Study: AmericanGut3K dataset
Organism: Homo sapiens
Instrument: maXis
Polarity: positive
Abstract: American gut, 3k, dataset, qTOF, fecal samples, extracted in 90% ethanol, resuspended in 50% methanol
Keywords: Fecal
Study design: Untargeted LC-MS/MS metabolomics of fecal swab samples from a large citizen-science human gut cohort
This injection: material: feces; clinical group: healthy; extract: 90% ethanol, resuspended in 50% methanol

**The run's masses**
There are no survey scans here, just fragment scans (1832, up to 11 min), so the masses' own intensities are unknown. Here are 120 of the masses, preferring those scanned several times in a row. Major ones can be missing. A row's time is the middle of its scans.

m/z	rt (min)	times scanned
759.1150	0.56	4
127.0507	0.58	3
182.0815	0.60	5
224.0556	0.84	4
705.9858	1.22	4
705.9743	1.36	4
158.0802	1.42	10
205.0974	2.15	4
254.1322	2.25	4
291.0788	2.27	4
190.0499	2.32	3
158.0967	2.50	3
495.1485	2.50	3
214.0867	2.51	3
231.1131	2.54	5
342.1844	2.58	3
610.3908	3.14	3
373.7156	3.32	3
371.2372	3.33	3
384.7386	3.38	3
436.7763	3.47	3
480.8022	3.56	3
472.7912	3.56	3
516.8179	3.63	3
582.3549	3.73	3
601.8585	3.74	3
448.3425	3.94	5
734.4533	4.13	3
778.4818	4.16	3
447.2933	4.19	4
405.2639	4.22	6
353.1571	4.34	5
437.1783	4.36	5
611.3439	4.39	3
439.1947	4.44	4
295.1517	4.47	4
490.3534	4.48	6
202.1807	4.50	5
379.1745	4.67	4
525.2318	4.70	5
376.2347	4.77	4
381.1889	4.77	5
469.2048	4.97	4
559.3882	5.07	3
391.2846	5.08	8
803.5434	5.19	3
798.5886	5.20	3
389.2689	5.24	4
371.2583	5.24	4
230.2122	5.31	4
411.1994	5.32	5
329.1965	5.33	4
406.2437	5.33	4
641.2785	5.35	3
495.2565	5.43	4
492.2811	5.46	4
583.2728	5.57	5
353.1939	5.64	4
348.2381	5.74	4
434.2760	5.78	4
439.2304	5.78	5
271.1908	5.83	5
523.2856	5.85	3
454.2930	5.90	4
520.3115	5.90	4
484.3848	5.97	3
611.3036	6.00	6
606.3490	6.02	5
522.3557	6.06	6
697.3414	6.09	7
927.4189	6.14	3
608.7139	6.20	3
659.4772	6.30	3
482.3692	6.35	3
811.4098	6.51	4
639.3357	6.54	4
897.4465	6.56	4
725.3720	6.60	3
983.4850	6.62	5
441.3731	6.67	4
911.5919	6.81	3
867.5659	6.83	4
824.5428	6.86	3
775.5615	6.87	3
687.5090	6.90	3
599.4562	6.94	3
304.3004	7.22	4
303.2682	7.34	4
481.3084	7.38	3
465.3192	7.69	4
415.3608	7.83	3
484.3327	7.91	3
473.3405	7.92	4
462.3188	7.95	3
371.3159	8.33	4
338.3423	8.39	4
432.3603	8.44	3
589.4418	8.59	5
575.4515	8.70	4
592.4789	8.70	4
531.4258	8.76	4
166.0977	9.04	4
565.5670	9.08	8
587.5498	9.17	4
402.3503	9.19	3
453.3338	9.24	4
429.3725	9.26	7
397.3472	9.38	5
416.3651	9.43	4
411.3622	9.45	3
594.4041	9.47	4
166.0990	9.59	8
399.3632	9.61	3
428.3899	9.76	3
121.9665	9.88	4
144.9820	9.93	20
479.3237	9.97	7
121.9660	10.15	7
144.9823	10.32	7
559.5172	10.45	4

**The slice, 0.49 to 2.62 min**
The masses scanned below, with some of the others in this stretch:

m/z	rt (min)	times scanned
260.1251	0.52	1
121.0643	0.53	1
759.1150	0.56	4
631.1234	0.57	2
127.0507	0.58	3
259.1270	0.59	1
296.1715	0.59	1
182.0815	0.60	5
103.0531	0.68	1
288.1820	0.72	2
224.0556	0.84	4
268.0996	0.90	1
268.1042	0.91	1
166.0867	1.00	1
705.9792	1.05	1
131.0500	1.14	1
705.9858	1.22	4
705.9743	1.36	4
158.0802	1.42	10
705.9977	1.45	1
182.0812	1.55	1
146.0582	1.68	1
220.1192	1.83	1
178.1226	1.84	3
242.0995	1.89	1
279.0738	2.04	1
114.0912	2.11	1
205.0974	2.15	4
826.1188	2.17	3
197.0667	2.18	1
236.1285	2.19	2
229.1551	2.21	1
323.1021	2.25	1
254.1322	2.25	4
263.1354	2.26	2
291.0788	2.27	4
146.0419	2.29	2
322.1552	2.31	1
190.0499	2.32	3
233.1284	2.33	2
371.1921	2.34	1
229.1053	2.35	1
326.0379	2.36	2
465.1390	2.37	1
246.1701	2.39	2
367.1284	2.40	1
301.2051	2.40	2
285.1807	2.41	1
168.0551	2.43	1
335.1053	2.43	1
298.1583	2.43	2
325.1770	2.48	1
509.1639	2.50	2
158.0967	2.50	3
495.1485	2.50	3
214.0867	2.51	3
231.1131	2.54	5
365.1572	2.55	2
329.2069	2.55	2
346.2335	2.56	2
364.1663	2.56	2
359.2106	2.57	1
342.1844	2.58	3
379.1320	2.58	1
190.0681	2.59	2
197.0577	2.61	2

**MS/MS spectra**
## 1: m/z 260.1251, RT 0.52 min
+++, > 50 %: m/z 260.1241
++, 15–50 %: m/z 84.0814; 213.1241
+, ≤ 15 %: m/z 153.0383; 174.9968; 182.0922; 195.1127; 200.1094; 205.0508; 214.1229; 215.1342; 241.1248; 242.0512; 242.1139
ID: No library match. Ranked ion formulas (unconfirmed): C10H18N3O5+, score 0.35. Losses from the precursor: H2O to 242.1139. Small ions: 84.0814 C5H10N+. Often a marker: 84.0814 (lysine or pipecolate immonium); isomers are possible.

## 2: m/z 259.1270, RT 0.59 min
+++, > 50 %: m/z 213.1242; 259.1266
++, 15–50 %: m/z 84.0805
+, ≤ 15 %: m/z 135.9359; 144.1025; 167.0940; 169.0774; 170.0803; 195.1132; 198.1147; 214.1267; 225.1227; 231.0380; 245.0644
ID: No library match. Formula: undetermined. Small ions: 144.1025 C7H14NO2+, 84.0805 C5H10N+. Often a marker: 84.0805 (lysine or pipecolate immonium); isomers are possible.

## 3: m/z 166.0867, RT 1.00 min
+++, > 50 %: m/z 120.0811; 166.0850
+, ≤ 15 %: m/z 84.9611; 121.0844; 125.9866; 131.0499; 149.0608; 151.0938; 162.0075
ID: [M+H]+ of C9H11NO2: Phenylalanine, NC(Cc1ccccc1)C(=O)O. Estimated probability 0.92. Class: Carboxylic acids and derivatives. A better scan would help confirm this.
Assigned peaks:
- m/z 120.0811 C8H10N+ phenylalanine immonium
- m/z 131.0499 C9H7O+ (H2O + NH3 lost)
- m/z 149.0608 C9H9O2+ (NH3 lost)
- m/z 166.0850 C9H12NO2+ (precursor)
Ranked candidates for C9H11NO2 [M+H]+:
- Phenylalanine, NC(Cc1ccccc1)C(=O)O, p=0.92
- none of these, p=0.08

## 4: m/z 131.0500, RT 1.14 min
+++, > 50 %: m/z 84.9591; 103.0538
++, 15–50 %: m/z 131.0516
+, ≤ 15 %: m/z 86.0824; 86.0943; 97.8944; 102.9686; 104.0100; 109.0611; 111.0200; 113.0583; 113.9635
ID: The ion is C9H7O+. A better scan would help confirm this. Some main peaks are unassigned, so the spectrum may be mixed.

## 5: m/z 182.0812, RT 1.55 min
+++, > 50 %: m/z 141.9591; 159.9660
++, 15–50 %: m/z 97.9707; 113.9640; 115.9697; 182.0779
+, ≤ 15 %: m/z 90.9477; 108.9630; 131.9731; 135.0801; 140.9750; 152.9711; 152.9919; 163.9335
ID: Tentative composition C9H12NO3+. May be an in-source fragment. Some main peaks are unassigned, so the spectrum may be mixed.

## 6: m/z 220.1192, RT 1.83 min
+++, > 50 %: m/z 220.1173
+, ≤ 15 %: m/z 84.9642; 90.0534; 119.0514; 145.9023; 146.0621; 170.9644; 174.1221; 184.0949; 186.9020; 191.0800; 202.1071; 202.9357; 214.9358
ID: The ion is C9H18NO5+. A better scan would help confirm this.

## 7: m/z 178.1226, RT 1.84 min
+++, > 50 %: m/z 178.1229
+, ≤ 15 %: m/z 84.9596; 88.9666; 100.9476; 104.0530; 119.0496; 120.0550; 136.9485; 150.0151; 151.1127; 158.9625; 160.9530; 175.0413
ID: Tentative composition C11H16NO+.

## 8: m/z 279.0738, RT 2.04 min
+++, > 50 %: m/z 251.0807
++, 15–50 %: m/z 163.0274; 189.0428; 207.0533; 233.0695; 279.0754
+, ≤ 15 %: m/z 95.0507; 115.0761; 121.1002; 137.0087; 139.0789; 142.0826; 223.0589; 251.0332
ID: Tentative composition C14H12N2NaO3+. Another ion of the same compound would help confirm this. Estimated probability 0.68.
Assigned peaks:
- m/z 189.0428 C11H6N2Na+ (C3H6O3 lost)
- m/z 207.0533 C11H8N2NaO+ (C3H4O2 lost)
- m/z 233.0695 C13H10N2NaO+ (CH2O2 lost)
- m/z 279.0754 C14H12N2NaO3+ (precursor)

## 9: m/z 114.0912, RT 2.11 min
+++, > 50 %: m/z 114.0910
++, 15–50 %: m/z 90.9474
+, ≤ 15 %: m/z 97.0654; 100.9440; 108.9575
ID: Likely inorganic or metal-containing ion. Estimated probability 0.80.

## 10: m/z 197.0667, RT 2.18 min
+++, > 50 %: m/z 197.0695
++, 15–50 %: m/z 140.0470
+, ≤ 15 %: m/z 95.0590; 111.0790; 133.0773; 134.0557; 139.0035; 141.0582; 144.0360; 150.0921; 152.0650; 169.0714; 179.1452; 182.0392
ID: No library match. Formula: undetermined. Losses from the precursor: CO to 169.0714.

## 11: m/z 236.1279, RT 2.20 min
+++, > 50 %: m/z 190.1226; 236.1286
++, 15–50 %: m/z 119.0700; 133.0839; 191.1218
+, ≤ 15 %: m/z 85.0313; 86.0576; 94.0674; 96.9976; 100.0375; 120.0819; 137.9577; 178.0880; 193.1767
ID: The ion is C13H18NO3+.

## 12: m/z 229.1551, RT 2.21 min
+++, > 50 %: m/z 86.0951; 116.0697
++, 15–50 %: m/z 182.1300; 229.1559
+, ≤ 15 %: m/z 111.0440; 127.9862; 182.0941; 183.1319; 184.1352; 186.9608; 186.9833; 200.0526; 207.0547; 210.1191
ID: C11H21N2O3+; most likely C11H20N2O3 as [M+H]+. No structure assigned. Estimated probability 0.83. Class: Carboxylic acids and derivatives.
Assigned peaks:
- m/z 111.0440 C6H7O2+ (C5H14N2O lost)
- m/z 116.0697 C5H10NO2+ (C6H11NO lost)
- m/z 182.0941 C10H14O3+•
- m/z 229.1559 C11H21N2O3+ (precursor)
Ranked candidates for C11H20N2O3 [M+H]+:
- H-Ile-Pro-OH, CCC(C)C(N)C(=O)N1CCCC1C(=O)O, p=0.08
- Leucylproline, CC(C)CC(N)C(=O)N1CCCC1C(=O)O, p=0.07
- none of these, p=0.85

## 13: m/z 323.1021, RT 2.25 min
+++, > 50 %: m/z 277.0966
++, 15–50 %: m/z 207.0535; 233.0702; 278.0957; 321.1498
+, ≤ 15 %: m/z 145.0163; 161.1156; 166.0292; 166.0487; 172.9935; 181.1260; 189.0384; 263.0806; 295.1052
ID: Tentative composition C11H20N2O7P+. A better scan would help confirm this.

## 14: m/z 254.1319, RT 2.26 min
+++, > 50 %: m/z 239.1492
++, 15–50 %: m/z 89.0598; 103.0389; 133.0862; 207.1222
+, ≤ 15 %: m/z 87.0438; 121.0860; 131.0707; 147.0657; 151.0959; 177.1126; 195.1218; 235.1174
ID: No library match. Formula: undetermined.

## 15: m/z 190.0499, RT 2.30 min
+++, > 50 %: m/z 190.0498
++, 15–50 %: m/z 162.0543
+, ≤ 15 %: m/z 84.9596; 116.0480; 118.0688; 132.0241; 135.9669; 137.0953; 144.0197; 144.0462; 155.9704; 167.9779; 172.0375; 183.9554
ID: The ion is C10H8NO3+. A better scan would help confirm this.

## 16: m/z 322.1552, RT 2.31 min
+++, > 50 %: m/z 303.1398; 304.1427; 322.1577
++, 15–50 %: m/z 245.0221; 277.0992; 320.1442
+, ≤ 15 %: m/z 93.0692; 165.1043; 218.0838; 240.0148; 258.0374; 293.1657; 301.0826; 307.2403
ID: Tentative composition C19H20N3O2+.

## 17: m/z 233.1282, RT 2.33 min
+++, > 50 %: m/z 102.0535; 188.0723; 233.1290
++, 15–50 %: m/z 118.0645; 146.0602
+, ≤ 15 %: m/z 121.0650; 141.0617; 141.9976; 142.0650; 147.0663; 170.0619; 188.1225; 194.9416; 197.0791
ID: The ion is C13H17N2O2+. A better scan would help confirm this.

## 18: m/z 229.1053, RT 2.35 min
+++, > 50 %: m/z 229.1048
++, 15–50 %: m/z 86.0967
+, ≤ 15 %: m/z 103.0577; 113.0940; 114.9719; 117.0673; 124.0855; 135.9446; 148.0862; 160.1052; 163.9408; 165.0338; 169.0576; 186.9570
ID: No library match. Formula: undetermined. Small ions: 86.0967 C5H12N+. Often a marker: 86.0967 (leucine or isoleucine immonium); isomers are possible.

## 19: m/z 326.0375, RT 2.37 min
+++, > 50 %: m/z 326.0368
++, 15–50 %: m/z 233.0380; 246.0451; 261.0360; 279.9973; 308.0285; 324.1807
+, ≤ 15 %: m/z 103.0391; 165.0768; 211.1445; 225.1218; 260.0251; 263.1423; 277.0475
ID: [M+H]+ of C11H11N5O3S2, probably Urothion, CSc1c(C(O)CO)sc2nc3nc(N)[nH]c(=O)c3nc12.

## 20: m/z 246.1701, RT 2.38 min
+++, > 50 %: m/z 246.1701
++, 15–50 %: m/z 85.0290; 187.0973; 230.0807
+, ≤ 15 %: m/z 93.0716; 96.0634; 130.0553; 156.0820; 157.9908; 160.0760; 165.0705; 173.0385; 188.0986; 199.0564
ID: The ion is C12H24NO4+.

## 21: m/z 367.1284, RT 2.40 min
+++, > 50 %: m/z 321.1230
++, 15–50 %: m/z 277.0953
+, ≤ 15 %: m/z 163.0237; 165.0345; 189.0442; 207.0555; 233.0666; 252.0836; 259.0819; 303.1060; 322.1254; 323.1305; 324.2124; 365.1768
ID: Tentative composition C20H19N2O5+. A better scan would help confirm this. Estimated probability 0.79.
Assigned peaks:
- m/z 207.0555 C13H7N2O+ (C7H12O4 lost)
- m/z 277.0953 C14H15NO5+•
- m/z 321.1230 C19H17N2O3+ (CH2O2 lost)

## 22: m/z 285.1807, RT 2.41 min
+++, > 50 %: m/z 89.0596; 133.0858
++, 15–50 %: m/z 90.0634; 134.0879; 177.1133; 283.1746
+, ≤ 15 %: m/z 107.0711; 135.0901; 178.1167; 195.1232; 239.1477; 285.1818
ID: Tentative composition C14H25N2O4+. Another ion of the same compound would help confirm this. Estimated probability 0.85.

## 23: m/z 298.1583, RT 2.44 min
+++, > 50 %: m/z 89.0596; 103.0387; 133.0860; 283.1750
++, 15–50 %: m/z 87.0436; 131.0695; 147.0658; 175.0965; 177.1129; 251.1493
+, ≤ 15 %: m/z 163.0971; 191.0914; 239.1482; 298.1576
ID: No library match. Formula: undetermined. Small ions: 89.0596 C4H9O2+, 87.0436 C4H7O2+. Often a marker: 89.0596 (polyethylene glycol unit); isomers are possible.

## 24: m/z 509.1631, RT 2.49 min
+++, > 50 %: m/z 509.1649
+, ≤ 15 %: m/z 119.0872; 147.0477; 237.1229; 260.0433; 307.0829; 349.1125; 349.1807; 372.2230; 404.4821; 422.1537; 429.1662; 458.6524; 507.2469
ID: Tentative composition C22H30NaO12+. A better scan would help confirm this.

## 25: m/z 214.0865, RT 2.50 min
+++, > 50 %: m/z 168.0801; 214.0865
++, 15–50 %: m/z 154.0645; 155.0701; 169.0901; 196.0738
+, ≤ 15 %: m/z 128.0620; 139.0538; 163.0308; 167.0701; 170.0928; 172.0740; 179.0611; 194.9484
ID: The ion is C13H12NO2+. A better scan would help confirm this. Estimated probability 0.98.
Assigned peaks:
- m/z 128.0620 C10H8+•
- m/z 139.0538 C11H7+ (C2H5NO2 lost)
- m/z 154.0645 C11H8N+ (C2H4O2 lost)
- m/z 168.0801 C12H10N+ (CH2O2 lost)
- m/z 214.0865 C13H12NO2+ (precursor)

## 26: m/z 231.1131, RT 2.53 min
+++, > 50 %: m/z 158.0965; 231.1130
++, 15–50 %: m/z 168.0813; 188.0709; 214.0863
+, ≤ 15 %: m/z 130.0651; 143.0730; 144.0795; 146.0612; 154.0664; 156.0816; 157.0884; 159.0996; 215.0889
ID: [M+H]+, C13H14N2O2, CC1NC(C(=O)O)Cc2c1[nH]c1ccccc21, Tetrahydroharman-3-carboxylic acid [level 2]. Class: Alkaloids and derivatives / Harmala alkaloids.
Assigned peaks:
- m/z 130.0651 C9H8N+ indolylmethyl (quinolinium)
- m/z 146.0612 C9H8NO+ (C4H7NO lost)
- m/z 158.0965 C11H12N+ (C2H3NO2 lost)
- m/z 168.0813 C12H10N+ (CH5NO2 lost)
- m/z 188.0709 C11H10NO2+ (C2H5N lost)
- m/z 214.0863 C13H12NO2+ (NH3 lost)
- m/z 231.1130 C13H15N2O2+ (precursor)

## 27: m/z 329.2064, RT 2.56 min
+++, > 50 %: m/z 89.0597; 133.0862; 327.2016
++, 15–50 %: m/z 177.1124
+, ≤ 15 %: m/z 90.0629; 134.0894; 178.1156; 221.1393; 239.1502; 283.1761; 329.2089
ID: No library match. Formula: undetermined. Small ions: 89.0597 C4H9O2+. Often a marker: 89.0597 (polyethylene glycol unit); isomers are possible.

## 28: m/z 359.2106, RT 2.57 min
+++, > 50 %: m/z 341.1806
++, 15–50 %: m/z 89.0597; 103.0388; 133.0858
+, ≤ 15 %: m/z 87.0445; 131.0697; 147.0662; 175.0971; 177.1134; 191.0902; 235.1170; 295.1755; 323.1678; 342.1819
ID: Reads as magnesium adduct ion (MgC17H35O4S+). Estimated probability 0.81.

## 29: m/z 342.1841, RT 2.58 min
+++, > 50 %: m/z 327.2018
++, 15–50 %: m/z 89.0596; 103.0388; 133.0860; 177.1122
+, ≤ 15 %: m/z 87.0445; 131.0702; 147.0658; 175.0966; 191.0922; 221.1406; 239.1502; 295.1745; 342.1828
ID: Reads as magnesium adduct ion (MgC18H28N3S+). Estimated probability 0.64.

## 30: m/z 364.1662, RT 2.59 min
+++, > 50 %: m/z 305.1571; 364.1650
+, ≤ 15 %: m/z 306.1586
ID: Tentative composition C21H22N3O3+. A better scan would help confirm this.

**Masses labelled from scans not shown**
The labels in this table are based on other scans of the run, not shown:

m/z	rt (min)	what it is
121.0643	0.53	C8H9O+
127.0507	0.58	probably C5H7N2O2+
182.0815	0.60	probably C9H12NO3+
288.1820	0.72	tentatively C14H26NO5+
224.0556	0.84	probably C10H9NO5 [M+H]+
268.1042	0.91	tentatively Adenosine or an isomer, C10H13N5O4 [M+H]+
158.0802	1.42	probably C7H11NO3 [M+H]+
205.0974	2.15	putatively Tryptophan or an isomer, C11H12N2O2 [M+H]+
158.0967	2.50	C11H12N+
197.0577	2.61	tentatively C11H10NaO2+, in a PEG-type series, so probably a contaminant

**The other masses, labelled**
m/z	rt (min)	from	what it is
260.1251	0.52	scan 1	unlabelled
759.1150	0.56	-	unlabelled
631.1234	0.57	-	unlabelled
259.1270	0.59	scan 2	unlabelled
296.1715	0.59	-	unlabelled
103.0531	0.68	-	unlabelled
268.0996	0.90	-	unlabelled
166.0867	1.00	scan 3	likely Phenylalanine, C9H11NO2 [M+H]+
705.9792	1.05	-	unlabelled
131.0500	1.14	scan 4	probably C9H7O+ (the spectrum may be mixed)
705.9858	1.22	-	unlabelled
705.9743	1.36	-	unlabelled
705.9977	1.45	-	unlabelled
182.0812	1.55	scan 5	tentatively C9H12NO3+ (the spectrum may be mixed)
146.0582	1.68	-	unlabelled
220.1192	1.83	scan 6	probably C9H18NO5+
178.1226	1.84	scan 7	tentatively C11H16NO+
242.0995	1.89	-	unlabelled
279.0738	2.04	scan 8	tentatively C14H12N2NaO3+
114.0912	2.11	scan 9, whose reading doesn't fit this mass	unlabelled
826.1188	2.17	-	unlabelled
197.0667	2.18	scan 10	unlabelled
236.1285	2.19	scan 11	probably C13H18NO3+
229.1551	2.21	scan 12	probably C11H20N2O3 [M+H]+
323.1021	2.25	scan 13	tentatively C11H20N2O7P+
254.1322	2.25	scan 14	unlabelled
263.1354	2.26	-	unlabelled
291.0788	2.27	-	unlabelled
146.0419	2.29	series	probably an ethoxylated polymer, one of a series 44.026 Da apart in neutral mass
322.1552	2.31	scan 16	tentatively C19H20N3O2+
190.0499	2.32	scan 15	probably C10H8NO3+
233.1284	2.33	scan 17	probably C13H17N2O2+
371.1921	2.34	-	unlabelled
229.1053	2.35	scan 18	unlabelled
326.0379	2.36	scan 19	likely Urothion, C11H11N5O3S2 [M+H]+
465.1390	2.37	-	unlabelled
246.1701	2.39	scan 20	probably C12H24NO4+
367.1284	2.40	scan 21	tentatively C20H19N2O5+
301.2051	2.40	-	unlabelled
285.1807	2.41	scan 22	tentatively C14H25N2O4+
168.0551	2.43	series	probably an ethoxylated polymer, one of a series 44.026 Da apart in neutral mass
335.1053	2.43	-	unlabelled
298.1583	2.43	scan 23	unlabelled
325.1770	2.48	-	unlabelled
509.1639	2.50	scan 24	tentatively C22H30NaO12+
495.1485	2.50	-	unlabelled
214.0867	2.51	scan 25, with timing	probably [M+H-NH3]+ of the molecule that gives 231.1131 (putatively Tetrahydroharman-3-carboxylic acid)
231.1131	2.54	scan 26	putatively Tetrahydroharman-3-carboxylic acid, C13H14N2O2 [M+H]+
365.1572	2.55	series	probably an ethoxylated polymer, one of a series 44.026 Da apart in neutral mass
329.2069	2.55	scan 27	unlabelled
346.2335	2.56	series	probably an ethoxylated polymer, one of a series 44.026 Da apart in neutral mass
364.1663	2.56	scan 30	tentatively C21H22N3O3+
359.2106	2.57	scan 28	probably a magnesium adduct ion
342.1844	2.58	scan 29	probably a magnesium adduct ion
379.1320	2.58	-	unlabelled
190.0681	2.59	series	probably an ethoxylated polymer, one of a series 44.026 Da apart in neutral mass

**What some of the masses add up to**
- At 2.54 min, 2 masses probably come from one molecule, putatively Tetrahydroharman-3-carboxylic acid (C13H14N2O2): 231.1131 [M+H]+ and 214.0867 [M+H-NH3]+.